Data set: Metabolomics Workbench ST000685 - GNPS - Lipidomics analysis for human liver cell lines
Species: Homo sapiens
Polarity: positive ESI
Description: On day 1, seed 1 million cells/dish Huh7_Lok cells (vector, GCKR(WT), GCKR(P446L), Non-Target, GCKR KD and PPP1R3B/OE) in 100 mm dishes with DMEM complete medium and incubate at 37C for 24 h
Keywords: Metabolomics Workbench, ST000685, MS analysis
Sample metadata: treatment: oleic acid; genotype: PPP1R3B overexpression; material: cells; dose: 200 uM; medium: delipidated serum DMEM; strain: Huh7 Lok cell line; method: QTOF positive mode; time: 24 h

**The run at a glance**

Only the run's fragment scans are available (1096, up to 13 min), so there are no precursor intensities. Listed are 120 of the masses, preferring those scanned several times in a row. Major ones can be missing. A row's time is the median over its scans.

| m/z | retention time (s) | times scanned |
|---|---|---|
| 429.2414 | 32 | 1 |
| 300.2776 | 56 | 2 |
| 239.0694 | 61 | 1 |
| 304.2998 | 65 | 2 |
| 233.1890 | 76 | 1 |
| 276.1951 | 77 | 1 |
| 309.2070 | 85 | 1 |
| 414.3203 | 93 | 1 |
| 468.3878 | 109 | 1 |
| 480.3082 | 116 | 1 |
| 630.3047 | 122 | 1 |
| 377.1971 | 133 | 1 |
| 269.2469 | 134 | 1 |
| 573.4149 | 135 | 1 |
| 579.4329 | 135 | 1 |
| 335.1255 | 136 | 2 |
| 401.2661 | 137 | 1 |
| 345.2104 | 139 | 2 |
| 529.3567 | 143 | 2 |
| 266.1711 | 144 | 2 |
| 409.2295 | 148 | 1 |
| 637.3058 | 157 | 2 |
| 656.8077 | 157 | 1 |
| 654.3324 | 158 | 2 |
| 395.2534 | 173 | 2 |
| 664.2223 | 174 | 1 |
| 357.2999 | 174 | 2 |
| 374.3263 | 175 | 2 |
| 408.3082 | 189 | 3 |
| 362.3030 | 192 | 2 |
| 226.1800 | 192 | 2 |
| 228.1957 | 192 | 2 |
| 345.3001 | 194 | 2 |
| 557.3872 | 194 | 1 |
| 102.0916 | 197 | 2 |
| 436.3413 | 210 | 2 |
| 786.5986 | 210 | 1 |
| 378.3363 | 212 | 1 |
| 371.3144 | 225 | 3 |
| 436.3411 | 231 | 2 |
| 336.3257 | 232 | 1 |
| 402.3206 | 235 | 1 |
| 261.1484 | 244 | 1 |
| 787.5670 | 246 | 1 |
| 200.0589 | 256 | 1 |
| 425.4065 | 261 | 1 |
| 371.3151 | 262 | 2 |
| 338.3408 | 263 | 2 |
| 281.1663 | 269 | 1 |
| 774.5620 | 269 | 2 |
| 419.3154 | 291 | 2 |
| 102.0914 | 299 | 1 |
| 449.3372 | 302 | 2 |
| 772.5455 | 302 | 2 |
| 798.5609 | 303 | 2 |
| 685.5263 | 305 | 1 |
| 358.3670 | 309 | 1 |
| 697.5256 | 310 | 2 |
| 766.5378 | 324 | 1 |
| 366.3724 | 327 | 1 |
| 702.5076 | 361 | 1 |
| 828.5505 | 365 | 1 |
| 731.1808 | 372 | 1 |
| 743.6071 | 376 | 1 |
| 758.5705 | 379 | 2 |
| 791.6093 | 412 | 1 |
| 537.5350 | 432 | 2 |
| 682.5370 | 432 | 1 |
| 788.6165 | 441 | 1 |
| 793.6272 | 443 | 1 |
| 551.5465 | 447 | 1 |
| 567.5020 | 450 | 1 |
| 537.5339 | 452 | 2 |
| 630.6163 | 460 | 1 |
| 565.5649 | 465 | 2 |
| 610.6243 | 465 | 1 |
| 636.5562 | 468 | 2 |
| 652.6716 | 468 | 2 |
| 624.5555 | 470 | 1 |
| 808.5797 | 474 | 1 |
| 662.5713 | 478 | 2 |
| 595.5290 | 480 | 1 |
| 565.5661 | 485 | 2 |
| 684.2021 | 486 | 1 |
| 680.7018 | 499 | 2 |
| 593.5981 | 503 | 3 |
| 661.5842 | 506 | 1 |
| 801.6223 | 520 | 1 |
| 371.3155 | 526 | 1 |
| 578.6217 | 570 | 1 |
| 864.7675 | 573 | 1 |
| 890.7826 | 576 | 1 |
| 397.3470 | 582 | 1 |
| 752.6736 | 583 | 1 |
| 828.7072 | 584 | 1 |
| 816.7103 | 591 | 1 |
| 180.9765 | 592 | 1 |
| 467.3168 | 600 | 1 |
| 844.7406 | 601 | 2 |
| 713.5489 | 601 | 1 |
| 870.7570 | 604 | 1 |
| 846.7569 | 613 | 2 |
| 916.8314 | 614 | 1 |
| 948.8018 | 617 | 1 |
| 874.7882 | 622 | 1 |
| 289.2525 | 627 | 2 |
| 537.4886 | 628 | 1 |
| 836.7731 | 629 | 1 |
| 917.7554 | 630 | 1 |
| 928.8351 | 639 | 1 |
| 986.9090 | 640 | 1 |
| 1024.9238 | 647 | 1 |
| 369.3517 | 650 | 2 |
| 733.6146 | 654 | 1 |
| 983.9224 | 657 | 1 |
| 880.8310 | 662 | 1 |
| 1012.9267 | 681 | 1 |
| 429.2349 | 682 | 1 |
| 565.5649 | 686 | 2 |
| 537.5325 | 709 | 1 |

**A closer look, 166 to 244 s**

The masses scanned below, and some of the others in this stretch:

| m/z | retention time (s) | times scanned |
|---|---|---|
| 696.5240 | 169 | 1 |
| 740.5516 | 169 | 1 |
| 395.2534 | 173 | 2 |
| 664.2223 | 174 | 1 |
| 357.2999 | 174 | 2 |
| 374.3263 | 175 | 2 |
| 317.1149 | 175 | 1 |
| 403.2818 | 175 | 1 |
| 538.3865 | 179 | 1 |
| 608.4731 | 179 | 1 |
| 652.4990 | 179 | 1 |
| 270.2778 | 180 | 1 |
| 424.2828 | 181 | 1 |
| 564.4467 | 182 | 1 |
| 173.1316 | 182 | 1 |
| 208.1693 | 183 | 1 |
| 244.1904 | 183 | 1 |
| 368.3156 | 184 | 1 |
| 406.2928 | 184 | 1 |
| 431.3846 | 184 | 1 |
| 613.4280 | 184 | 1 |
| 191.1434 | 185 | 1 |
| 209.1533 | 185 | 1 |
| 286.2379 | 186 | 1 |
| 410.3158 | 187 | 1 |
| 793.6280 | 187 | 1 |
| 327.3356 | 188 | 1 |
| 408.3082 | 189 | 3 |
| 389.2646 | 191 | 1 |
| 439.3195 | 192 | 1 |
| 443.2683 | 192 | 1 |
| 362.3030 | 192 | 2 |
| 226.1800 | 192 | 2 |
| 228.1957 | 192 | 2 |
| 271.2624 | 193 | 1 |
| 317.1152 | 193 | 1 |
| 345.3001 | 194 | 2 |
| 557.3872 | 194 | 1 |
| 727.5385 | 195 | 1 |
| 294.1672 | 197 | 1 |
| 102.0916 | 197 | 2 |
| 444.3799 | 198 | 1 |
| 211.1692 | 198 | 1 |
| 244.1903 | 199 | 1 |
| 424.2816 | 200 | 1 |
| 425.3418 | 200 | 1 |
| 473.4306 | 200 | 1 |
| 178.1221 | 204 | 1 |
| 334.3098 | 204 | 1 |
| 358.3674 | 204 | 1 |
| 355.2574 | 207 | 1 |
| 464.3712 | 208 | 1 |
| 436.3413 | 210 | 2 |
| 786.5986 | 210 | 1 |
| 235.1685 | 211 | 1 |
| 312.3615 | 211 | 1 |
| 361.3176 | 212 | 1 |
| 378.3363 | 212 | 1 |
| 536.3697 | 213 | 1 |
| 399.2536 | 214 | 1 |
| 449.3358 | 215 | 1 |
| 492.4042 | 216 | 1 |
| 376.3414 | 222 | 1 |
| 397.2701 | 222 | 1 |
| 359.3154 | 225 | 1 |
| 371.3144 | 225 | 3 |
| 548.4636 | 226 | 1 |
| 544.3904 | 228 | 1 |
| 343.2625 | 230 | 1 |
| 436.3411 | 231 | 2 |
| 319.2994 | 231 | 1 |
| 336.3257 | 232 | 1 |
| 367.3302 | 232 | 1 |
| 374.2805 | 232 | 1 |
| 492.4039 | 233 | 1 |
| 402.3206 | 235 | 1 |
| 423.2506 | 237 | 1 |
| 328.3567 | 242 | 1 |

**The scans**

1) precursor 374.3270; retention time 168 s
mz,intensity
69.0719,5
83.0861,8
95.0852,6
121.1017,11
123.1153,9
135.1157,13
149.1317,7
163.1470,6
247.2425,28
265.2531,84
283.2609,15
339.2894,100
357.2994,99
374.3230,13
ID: Ion formula C21H44NO4+; adduct and structure open.
Peak assignments:
  374.3230 C21H44NO4+ precursor
  357.2994 C21H41O4+ (loss of NH3)
  339.2894 C21H39O3+ (loss of H2O + NH3)
  283.2609 C18H35O2+ (loss of C3H9NO2)
  265.2531 C18H33O+
  247.2425 C18H31+
  163.1470 C12H19+
  149.1317 C11H17+
  135.1157 C10H15+
  121.1017 C9H13+
  95.0852 C7H11+
  83.0861 C6H11+

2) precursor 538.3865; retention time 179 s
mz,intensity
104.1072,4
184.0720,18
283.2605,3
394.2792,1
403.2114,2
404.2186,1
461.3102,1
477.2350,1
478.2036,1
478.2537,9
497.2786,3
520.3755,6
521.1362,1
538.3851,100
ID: Lipid: LPC 19:0 (C27H56NO7P, [M+H]+).
Peak assignments:
  538.3851 C27H57NO7P+ precursor
  520.3755 C27H55NO6P+ (loss of H2O)
  283.2605 C18H35O2+
  184.0720 C5H15NO4P+
  104.1072 C5H14NO+

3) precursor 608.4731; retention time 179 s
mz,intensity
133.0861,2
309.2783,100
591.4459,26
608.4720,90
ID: Ion C32H66NO9+, likely [M+NH4]+ of C32H62O9; structure open.
Structure candidates for C32H62O9 [M+NH4]+, most likely first:
  16% CCCCCCCCC=CCCCCCCCC(=O)OCCOCCOCCOCCOCCOCCOCCO (in silico)
  84% something else
Peak assignments:
  608.4720 C32H66NO9+ precursor
  591.4459 C32H63O9+ (loss of NH3)
  309.2783 C20H37O2+

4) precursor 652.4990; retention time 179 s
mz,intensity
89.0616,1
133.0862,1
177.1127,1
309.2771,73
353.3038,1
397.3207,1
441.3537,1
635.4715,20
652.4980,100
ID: Ion C34H70NO10+, likely [M+NH4]+ of C34H66O10; structure open.
Structure candidates for C34H66O10 [M+NH4]+, most likely first:
  46% CCCCCCCCC=CCCCCCCCC(=O)OCCOCCOCCOCCOCCOCCOCCOCCO
  54% something else
Peak assignments:
  652.4980 C34H70NO10+ precursor
  635.4715 C34H67O10+ (loss of NH3)
  309.2771 C20H37O2+

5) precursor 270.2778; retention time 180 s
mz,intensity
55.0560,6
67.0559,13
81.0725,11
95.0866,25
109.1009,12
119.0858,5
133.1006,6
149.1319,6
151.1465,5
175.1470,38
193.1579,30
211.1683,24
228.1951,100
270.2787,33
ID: No formula scored well. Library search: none.

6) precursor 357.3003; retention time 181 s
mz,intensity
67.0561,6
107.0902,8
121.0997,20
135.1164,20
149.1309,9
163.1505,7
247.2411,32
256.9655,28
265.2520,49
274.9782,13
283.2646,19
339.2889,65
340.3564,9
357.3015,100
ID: Ion C21H41O4+, likely [M+H]+ of C21H40O4; structure open. This scan alone may not settle the call.
Peak assignments:
  357.3015 C21H41O4+ precursor
  339.2889 C21H39O3+ (loss of H2O)
  283.2646 C18H35O2+ (loss of C3H6O2)
  265.2520 C18H33O+ (loss of C3H8O3)
  247.2411 C18H31+
  135.1164 C10H15+

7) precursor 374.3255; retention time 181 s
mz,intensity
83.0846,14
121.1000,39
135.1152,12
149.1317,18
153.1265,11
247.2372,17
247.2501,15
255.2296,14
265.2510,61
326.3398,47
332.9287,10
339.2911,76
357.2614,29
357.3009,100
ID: Appears at about the same time as scan 6, and together they fit one molecule, C21H40O4, as [M+H]+ there and [M+NH4]+ here. Probably MG 18:1, C21H40O4, as [M+NH4]+.
Peak assignments:
  357.3009 C21H41O4+ (loss of NH3)
  339.2911 C21H39O3+ (loss of H2O + NH3)
  265.2510 C18H33O+
  255.2296 C16H31O2+
  153.1265 C10H17O+
  149.1317 C11H17+
  121.1000 C9H13+
  83.0846 C6H11+

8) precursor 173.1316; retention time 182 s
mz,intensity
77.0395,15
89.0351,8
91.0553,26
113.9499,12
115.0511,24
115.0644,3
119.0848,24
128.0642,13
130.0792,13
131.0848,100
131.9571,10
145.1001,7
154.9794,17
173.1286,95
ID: Precursor loses C3H6 to 131.0848. Formula candidates: C13H17+, score 0.62. Under C13H17+: fragments: 145.1001 C11H13+, 131.0848 C10H11+, 119.0848 C9H11+, 77.0395 C6H5+. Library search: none.

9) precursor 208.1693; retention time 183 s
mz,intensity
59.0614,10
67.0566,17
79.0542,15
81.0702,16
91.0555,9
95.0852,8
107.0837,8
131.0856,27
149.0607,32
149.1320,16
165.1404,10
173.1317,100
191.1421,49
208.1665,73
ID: Precursor loses NH3 to 191.1421, H2O + NH3 to 173.1317. Fragments with one fitting formula: 149.1320 C11H17+, 95.0852 C7H11+, 81.0702 C6H9+, 79.0542 C6H7+. No formula scored well. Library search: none.

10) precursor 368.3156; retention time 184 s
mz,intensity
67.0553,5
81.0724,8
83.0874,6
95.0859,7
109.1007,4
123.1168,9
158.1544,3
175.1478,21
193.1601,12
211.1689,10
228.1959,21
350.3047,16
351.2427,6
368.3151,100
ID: Ion formula C22H42NO3+; adduct and structure open.
Peak assignments:
  368.3151 C22H42NO3+ precursor
  350.3047 C22H40NO2+ (loss of H2O)
  228.1959 C13H26NO2+
  211.1689 C13H23O2+
  175.1478 C13H19+
  158.1544 C9H20NO+
  123.1168 C9H15+
  109.1007 C8H13+
  95.0859 C7H11+

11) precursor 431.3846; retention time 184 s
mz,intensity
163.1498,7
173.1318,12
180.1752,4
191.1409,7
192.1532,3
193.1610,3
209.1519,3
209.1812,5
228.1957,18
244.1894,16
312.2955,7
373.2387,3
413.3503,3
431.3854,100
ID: Fragments with one fitting formula: 173.1318 C13H17+. Formula candidates: C24H51N2O4+, score 0.32. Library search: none.

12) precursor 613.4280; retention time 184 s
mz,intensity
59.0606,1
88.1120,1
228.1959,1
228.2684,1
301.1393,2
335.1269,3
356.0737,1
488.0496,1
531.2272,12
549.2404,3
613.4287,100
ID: Ion formula C32H62NaO9+; adduct and structure open. This ion alone may not settle the call.

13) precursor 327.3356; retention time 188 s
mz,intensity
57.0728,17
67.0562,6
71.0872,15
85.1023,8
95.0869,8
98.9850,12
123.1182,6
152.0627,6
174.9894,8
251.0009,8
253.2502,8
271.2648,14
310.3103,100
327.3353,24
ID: Ion C20H43N2O+, likely [M+H]+ of C20H42N2O; structure open.
Structure candidates for C20H42N2O [M+H]+, most likely first:
  35% N-(2-aminoethyl)octadecanamide, CCCCCCCCCCCCCCCCCC(=O)NCCN
  65% something else
Peak assignments:
  327.3353 C20H43N2O+ precursor
  310.3103 C20H40NO+ (loss of NH3)

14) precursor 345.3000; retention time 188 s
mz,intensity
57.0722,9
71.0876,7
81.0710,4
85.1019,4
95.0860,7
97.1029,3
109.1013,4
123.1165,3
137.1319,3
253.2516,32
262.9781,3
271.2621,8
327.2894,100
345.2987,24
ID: Ion formula C20H41O4+; adduct and structure open. Class: Glycerolipids.
Peak assignments:
  345.2987 C20H41O4+ precursor
  327.2894 C20H39O3+ (loss of H2O)
  271.2621 C17H35O2+ (loss of C3H6O2)
  253.2516 C17H33O+ (loss of C3H8O3)
  109.1013 C8H13+
  95.0860 C7H11+
  85.1019 C6H13+

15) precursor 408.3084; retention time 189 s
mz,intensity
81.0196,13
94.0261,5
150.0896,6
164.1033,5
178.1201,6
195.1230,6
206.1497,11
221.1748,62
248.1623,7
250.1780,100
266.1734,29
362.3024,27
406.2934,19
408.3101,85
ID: Precursor loses CH2O2 to 362.3024. Formula candidates: C24H42NO4+, score 0.78; C22H43NNaO4+, score 0.09. Top candidate: [M+H]+ of C24H41NO4. Under C24H42NO4+: assigned product ions: 362.3024 C23H40NO2+, 266.1734 C15H24NO3+, 250.1780 C15H24NO2+, 248.1623 C15H22NO2+, 221.1748 C11H25O4+. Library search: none.

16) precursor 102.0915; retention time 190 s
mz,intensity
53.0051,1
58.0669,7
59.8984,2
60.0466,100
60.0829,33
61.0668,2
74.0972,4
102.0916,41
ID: Best ion formula, uncertain: C5H12NO+.

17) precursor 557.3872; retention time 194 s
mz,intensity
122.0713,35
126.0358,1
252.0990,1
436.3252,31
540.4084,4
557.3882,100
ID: Ion C32H53N4O2S+, likely [M]+ of C32H53N4O2S; structure open.
Structure candidates for C32H53N4O2S [M]+, most likely first:
  12% CCCCCCCCC=CCCCCCCCCCC(=O)OCCc1sc[n+](Cc2cnc(C)nc2N)c1C (in silico)
  8% CCCCCCCCC=CCCCCCCCCCC(=O)Nc1nc(C)ncc1C[n+]1csc(CCO)c1C (in silico)
  80% something else
Peak assignments:
  557.3882 C32H53N4O2S+ precursor
  436.3252 C26H46NO2S+
  122.0713 C6H8N3+

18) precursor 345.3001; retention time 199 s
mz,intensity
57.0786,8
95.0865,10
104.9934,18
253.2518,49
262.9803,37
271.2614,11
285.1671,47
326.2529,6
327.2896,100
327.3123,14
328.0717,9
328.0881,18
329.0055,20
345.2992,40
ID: Tentatively the lipid MG 17:0 (C20H40O4, [M+H]+).
Peak assignments:
  345.2992 C20H41O4+ precursor
  327.2896 C20H39O3+ (loss of H2O)
  271.2614 C17H35O2+ (loss of C3H6O2)
  253.2518 C17H33O+ (loss of C3H8O3)
  95.0865 C7H11+

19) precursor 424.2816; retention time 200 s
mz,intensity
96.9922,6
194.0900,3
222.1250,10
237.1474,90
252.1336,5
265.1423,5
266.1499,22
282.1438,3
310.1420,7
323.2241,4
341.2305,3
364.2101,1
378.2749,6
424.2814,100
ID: Formula candidates: C22H38N3O5+, score 0.65. Top candidate: [M+H]+ of C22H37N3O5. Under C22H38N3O5+: fragments: 378.2749 C21H36N3O3+, 266.1499 C13H20N3O3+, 265.1423 C15H21O4+, 252.1336 C12H18N3O3+, 237.1474 C14H21O3+, 96.9922 C4HO3+. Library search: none.

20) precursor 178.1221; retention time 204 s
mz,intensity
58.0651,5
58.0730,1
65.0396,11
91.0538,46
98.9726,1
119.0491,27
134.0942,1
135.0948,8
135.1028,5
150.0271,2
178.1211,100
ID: Ion formula C11H16NO+; adduct and structure open.
Structure candidates for C11H16NO [M]+, most likely first:
  24% trimethyl(phenacyl)azanium, C[N+](C)(C)CC(=O)c1ccccc1
  12% (2-formylphenyl)methyl-trimethylazanium, C[N+](C)(C)Cc1ccccc1C=O
  5% (4-formylphenyl)methyl-trimethylazanium, C[N+](C)(C)Cc1ccc(C=O)cc1
  5% trimethyl-(4-methylbenzoyl)azanium, Cc1ccc(C(=O)[N+](C)(C)C)cc1
  3% (3-formylphenyl)methyl-trimethylazanium, C[N+](C)(C)Cc1cccc(C=O)c1
  51% something else
Peak assignments:
  178.1211 C11H16NO+ precursor
  119.0491 C8H7O+ (loss of C3H9N)
  91.0538 C7H7+ (loss of C4H9NO)
  65.0396 C5H5+
  58.0651 C3H8N+

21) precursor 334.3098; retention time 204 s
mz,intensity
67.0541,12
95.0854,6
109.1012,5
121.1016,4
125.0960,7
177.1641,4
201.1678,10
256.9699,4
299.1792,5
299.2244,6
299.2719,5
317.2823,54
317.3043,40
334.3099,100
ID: Ion formula C22H40NO+; adduct and structure open.
Peak assignments:
  334.3099 C22H40NO+ precursor
  317.2823 C22H37O+ (loss of NH3)
  299.2719 C22H35+ (loss of H2O + NH3)
  177.1641 C13H21+
  125.0960 C8H13O+
  121.1016 C9H13+
  109.1012 C8H13+
  95.0854 C7H11+
  67.0541 C5H7+

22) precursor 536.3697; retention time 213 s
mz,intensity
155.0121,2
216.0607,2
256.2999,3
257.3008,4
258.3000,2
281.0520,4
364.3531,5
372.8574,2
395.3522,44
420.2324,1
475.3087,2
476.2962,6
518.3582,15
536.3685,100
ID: LPE 22:1, C27H54NO7P, [M+H]+; lysophosphatidylethanolamine by its class-specific fragments.
Peak assignments:
  536.3685 C27H55NO7P+ precursor
  518.3582 C27H53NO6P+ (loss of H2O)
  395.3522 C25H47O3+
  256.2999 C17H38N+

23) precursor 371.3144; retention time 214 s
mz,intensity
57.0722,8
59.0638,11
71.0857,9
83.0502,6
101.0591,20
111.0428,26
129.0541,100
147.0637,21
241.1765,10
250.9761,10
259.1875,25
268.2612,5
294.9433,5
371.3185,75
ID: Formula candidates: C22H43O4+, score 0.95. Top candidate: [M+H]+ of C22H42O4. Under C22H43O4+: assigned ions: 147.0637 C6H11O4+, 129.0541 C6H9O3+, 111.0428 C6H7O2+, 101.0591 C5H9O2+, 83.0502 C5H7O+, 71.0857 C5H11+. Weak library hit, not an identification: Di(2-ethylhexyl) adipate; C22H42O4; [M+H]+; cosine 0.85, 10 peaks.

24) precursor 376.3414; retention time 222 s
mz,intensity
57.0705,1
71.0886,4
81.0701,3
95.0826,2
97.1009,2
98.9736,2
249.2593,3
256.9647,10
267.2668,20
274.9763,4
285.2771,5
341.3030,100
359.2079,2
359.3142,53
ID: Ion C21H46NO4+, likely [M+NH4]+ of C21H42O4; structure open.
Peak assignments:
  359.3142 C21H43O4+ (loss of NH3)
  341.3030 C21H41O3+ (loss of H2O + NH3)
  285.2771 C18H37O2+ (loss of C3H9NO2)
  267.2668 C18H35O+

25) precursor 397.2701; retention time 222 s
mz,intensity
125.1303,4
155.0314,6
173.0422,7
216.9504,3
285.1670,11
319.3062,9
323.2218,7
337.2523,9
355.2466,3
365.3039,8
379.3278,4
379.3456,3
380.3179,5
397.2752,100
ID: Appears at about the same time as scan 24, and the two masses fit one molecule, C21H42O4, as [M+NH4]+ there and [M+K]+ here. From this scan alone: No formula scored well. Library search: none.

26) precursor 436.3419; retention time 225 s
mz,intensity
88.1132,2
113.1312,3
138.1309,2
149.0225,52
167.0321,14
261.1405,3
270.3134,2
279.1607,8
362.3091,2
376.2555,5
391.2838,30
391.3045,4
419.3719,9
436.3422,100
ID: Best ion formula, uncertain: C26H46NO4+. The call may need more than this one scan.
Peak assignments:
  436.3422 C26H46NO4+ precursor
  391.2838 C24H39O4+ (loss of C2H7N)
  270.3134 C18H40N+
  149.0225 C8H5O3+
  113.1312 C8H17+

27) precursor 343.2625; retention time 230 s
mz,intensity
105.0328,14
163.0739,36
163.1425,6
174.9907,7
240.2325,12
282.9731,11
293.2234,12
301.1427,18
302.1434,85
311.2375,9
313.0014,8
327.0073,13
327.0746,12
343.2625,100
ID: Best ion formula, uncertain: C23H35O2+.

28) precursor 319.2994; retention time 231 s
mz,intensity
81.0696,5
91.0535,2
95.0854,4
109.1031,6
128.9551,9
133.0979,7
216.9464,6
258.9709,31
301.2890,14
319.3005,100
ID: Best ion formula, uncertain: C22H39O+.

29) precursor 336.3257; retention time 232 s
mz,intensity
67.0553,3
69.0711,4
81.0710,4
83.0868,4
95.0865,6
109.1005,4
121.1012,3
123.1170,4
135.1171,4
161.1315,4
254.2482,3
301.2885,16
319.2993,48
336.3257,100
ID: Ion formula C22H42NO+; adduct and structure open.
Peak assignments:
  336.3257 C22H42NO+ precursor
  319.2993 C22H39O+ (loss of NH3)
  301.2885 C22H37+ (loss of H2O + NH3)
  254.2482 C16H32NO+ (loss of C6H10)
  161.1315 C12H17+
  135.1171 C10H15+
  123.1170 C9H15+
  121.1012 C9H13+
  109.1005 C8H13+

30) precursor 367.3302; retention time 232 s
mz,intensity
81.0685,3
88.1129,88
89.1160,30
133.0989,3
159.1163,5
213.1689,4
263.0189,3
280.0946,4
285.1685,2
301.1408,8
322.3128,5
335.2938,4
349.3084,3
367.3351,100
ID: Fragments with one fitting formula: 159.1163 C12H15+, 88.1129 C5H14N+. No formula scored well. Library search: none.

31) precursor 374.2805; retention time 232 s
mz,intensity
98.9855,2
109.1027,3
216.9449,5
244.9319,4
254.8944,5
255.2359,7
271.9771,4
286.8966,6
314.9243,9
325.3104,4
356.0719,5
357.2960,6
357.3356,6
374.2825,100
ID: No formula scored well. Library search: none.

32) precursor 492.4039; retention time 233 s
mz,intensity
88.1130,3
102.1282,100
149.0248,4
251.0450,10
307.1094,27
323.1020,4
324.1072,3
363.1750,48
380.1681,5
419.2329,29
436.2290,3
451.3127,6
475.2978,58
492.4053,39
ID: Best ion formula, uncertain: C30H54NO4+. The call may need more than this one scan.

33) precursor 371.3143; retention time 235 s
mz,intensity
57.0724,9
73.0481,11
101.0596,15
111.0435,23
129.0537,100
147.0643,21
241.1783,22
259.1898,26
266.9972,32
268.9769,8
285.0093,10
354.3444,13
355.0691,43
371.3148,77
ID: Ion C22H43O4+, likely [M+H]+ of C22H42O4; structure open.
Peak assignments:
  371.3148 C22H43O4+ precursor
  259.1898 C14H27O4+
  241.1783 C14H25O3+
  147.0643 C6H11O4+
  129.0537 C6H9O3+
  111.0435 C6H7O2+
  101.0596 C5H9O2+

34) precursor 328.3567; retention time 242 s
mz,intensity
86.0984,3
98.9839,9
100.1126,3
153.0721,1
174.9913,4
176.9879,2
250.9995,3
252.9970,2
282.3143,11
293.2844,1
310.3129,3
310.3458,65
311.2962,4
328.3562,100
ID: Ion C21H46NO+, likely [M+H]+ of C21H45NO; structure open.
Peak assignments:
  328.3562 C21H46NO+ precursor
  310.3458 C21H44N+ (loss of H2O)
  282.3143 C19H40N+ (loss of C2H6O)
  100.1126 C6H14N+

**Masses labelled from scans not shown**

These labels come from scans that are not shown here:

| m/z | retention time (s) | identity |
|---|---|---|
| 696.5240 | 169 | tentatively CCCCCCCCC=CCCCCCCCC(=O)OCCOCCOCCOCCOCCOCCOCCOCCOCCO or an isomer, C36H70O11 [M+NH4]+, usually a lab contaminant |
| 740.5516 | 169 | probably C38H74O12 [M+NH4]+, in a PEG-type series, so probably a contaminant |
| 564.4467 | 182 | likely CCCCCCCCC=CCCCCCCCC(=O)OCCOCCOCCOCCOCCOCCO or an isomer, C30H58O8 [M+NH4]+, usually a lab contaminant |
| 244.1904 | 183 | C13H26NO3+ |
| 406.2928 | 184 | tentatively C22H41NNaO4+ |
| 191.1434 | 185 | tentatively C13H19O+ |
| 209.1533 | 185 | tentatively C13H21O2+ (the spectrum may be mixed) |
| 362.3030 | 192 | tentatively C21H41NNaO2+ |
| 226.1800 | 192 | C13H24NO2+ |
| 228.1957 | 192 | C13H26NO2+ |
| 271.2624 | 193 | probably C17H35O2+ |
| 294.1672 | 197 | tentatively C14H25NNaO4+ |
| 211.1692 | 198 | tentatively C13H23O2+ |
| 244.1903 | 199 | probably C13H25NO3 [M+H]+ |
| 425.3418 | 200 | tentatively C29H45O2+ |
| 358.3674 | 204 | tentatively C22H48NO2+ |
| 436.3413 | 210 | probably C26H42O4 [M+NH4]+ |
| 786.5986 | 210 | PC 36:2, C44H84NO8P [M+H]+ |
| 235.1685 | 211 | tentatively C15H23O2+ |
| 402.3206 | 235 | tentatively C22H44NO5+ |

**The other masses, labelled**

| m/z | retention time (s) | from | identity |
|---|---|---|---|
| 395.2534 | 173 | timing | probably [M+K]+ of the molecule that gives 374.3263 (likely MG 18:1) |
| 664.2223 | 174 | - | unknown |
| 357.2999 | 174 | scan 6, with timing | probably [M+H]+ of the molecule that gives 374.3263 (likely MG 18:1) |
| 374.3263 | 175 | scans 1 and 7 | likely MG 18:1, C21H40O4 [M+NH4]+ |
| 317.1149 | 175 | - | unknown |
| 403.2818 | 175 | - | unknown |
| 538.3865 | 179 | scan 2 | LPC 19:0, C27H56NO7P [M+H]+ |
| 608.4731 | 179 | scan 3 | probably C32H62O9 [M+NH4]+, in a PEG-type series, so probably a contaminant |
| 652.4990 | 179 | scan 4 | probably C34H66O10 [M+NH4]+, in a PEG-type series, so probably a contaminant |
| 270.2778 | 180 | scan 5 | unknown |
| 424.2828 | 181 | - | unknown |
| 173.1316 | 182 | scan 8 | unknown |
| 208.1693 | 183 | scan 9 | unknown |
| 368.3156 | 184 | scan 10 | C22H42NO3+ |
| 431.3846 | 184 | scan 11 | unknown |
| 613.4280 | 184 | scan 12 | probably C32H62NaO9+ |
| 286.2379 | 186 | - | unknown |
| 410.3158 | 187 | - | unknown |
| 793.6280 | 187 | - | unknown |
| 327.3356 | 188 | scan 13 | probably C20H42N2O [M+H]+ |
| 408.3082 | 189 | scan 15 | unknown |
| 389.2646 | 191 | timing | probably [M+2Na-H]+ of the molecule that gives 345.3001 (tentatively MG 17:0) |
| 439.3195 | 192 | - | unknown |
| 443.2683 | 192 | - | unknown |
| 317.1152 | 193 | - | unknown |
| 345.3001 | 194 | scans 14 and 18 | tentatively MG 17:0, C20H40O4 [M+H]+ |
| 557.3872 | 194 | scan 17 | probably C32H53N4O2S [M]+ |
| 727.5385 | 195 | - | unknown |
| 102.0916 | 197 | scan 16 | tentatively C5H12NO+ |
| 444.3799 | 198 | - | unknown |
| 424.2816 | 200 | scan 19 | unknown |
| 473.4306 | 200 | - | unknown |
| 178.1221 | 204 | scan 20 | C11H16NO+ |
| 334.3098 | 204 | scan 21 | C22H40NO+ |
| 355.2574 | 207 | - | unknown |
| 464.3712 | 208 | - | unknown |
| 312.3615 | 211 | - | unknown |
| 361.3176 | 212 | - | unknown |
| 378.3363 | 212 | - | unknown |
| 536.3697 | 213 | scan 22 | LPE 22:1, C27H54NO7P [M+H]+ |
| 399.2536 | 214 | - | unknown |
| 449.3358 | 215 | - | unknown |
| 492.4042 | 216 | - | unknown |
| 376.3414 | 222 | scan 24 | probably C21H42O4 [M+NH4]+ |
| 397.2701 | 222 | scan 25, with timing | probably [M+K]+ of the molecule that gives 376.3414 (C21H42O4) |
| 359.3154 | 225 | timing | probably [M+H]+ of the molecule that gives 376.3414 (C21H42O4) |
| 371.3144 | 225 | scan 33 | probably C22H42O4 [M+H]+ |
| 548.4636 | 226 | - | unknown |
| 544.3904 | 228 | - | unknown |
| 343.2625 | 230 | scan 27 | tentatively C23H35O2+ |
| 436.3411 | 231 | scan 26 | tentatively C26H46NO4+ |
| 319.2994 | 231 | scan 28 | tentatively C22H39O+ |
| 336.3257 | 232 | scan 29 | C22H42NO+ |
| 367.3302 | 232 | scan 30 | unknown |
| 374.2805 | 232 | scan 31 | unknown |
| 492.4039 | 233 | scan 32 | tentatively C30H54NO4+ |
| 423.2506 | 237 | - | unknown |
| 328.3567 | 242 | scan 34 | probably C21H45NO [M+H]+ |

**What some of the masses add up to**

- At 175 s, 3 masses probably come from one molecule, likely MG 18:1 (C21H40O4): 374.3263 [M+NH4]+, 357.2999 [M+H]+ and 395.2534 [M+K]+.
- At 194 s, 2 masses probably come from one molecule, tentatively MG 17:0 (C20H40O4): 345.3001 [M+H]+ and 389.2646 [M+2Na-H]+.
- At 222 s, 3 masses probably come from one molecule, C21H42O4: 376.3414 [M+NH4]+, 359.3154 [M+H]+ and 397.2701 [M+K]+.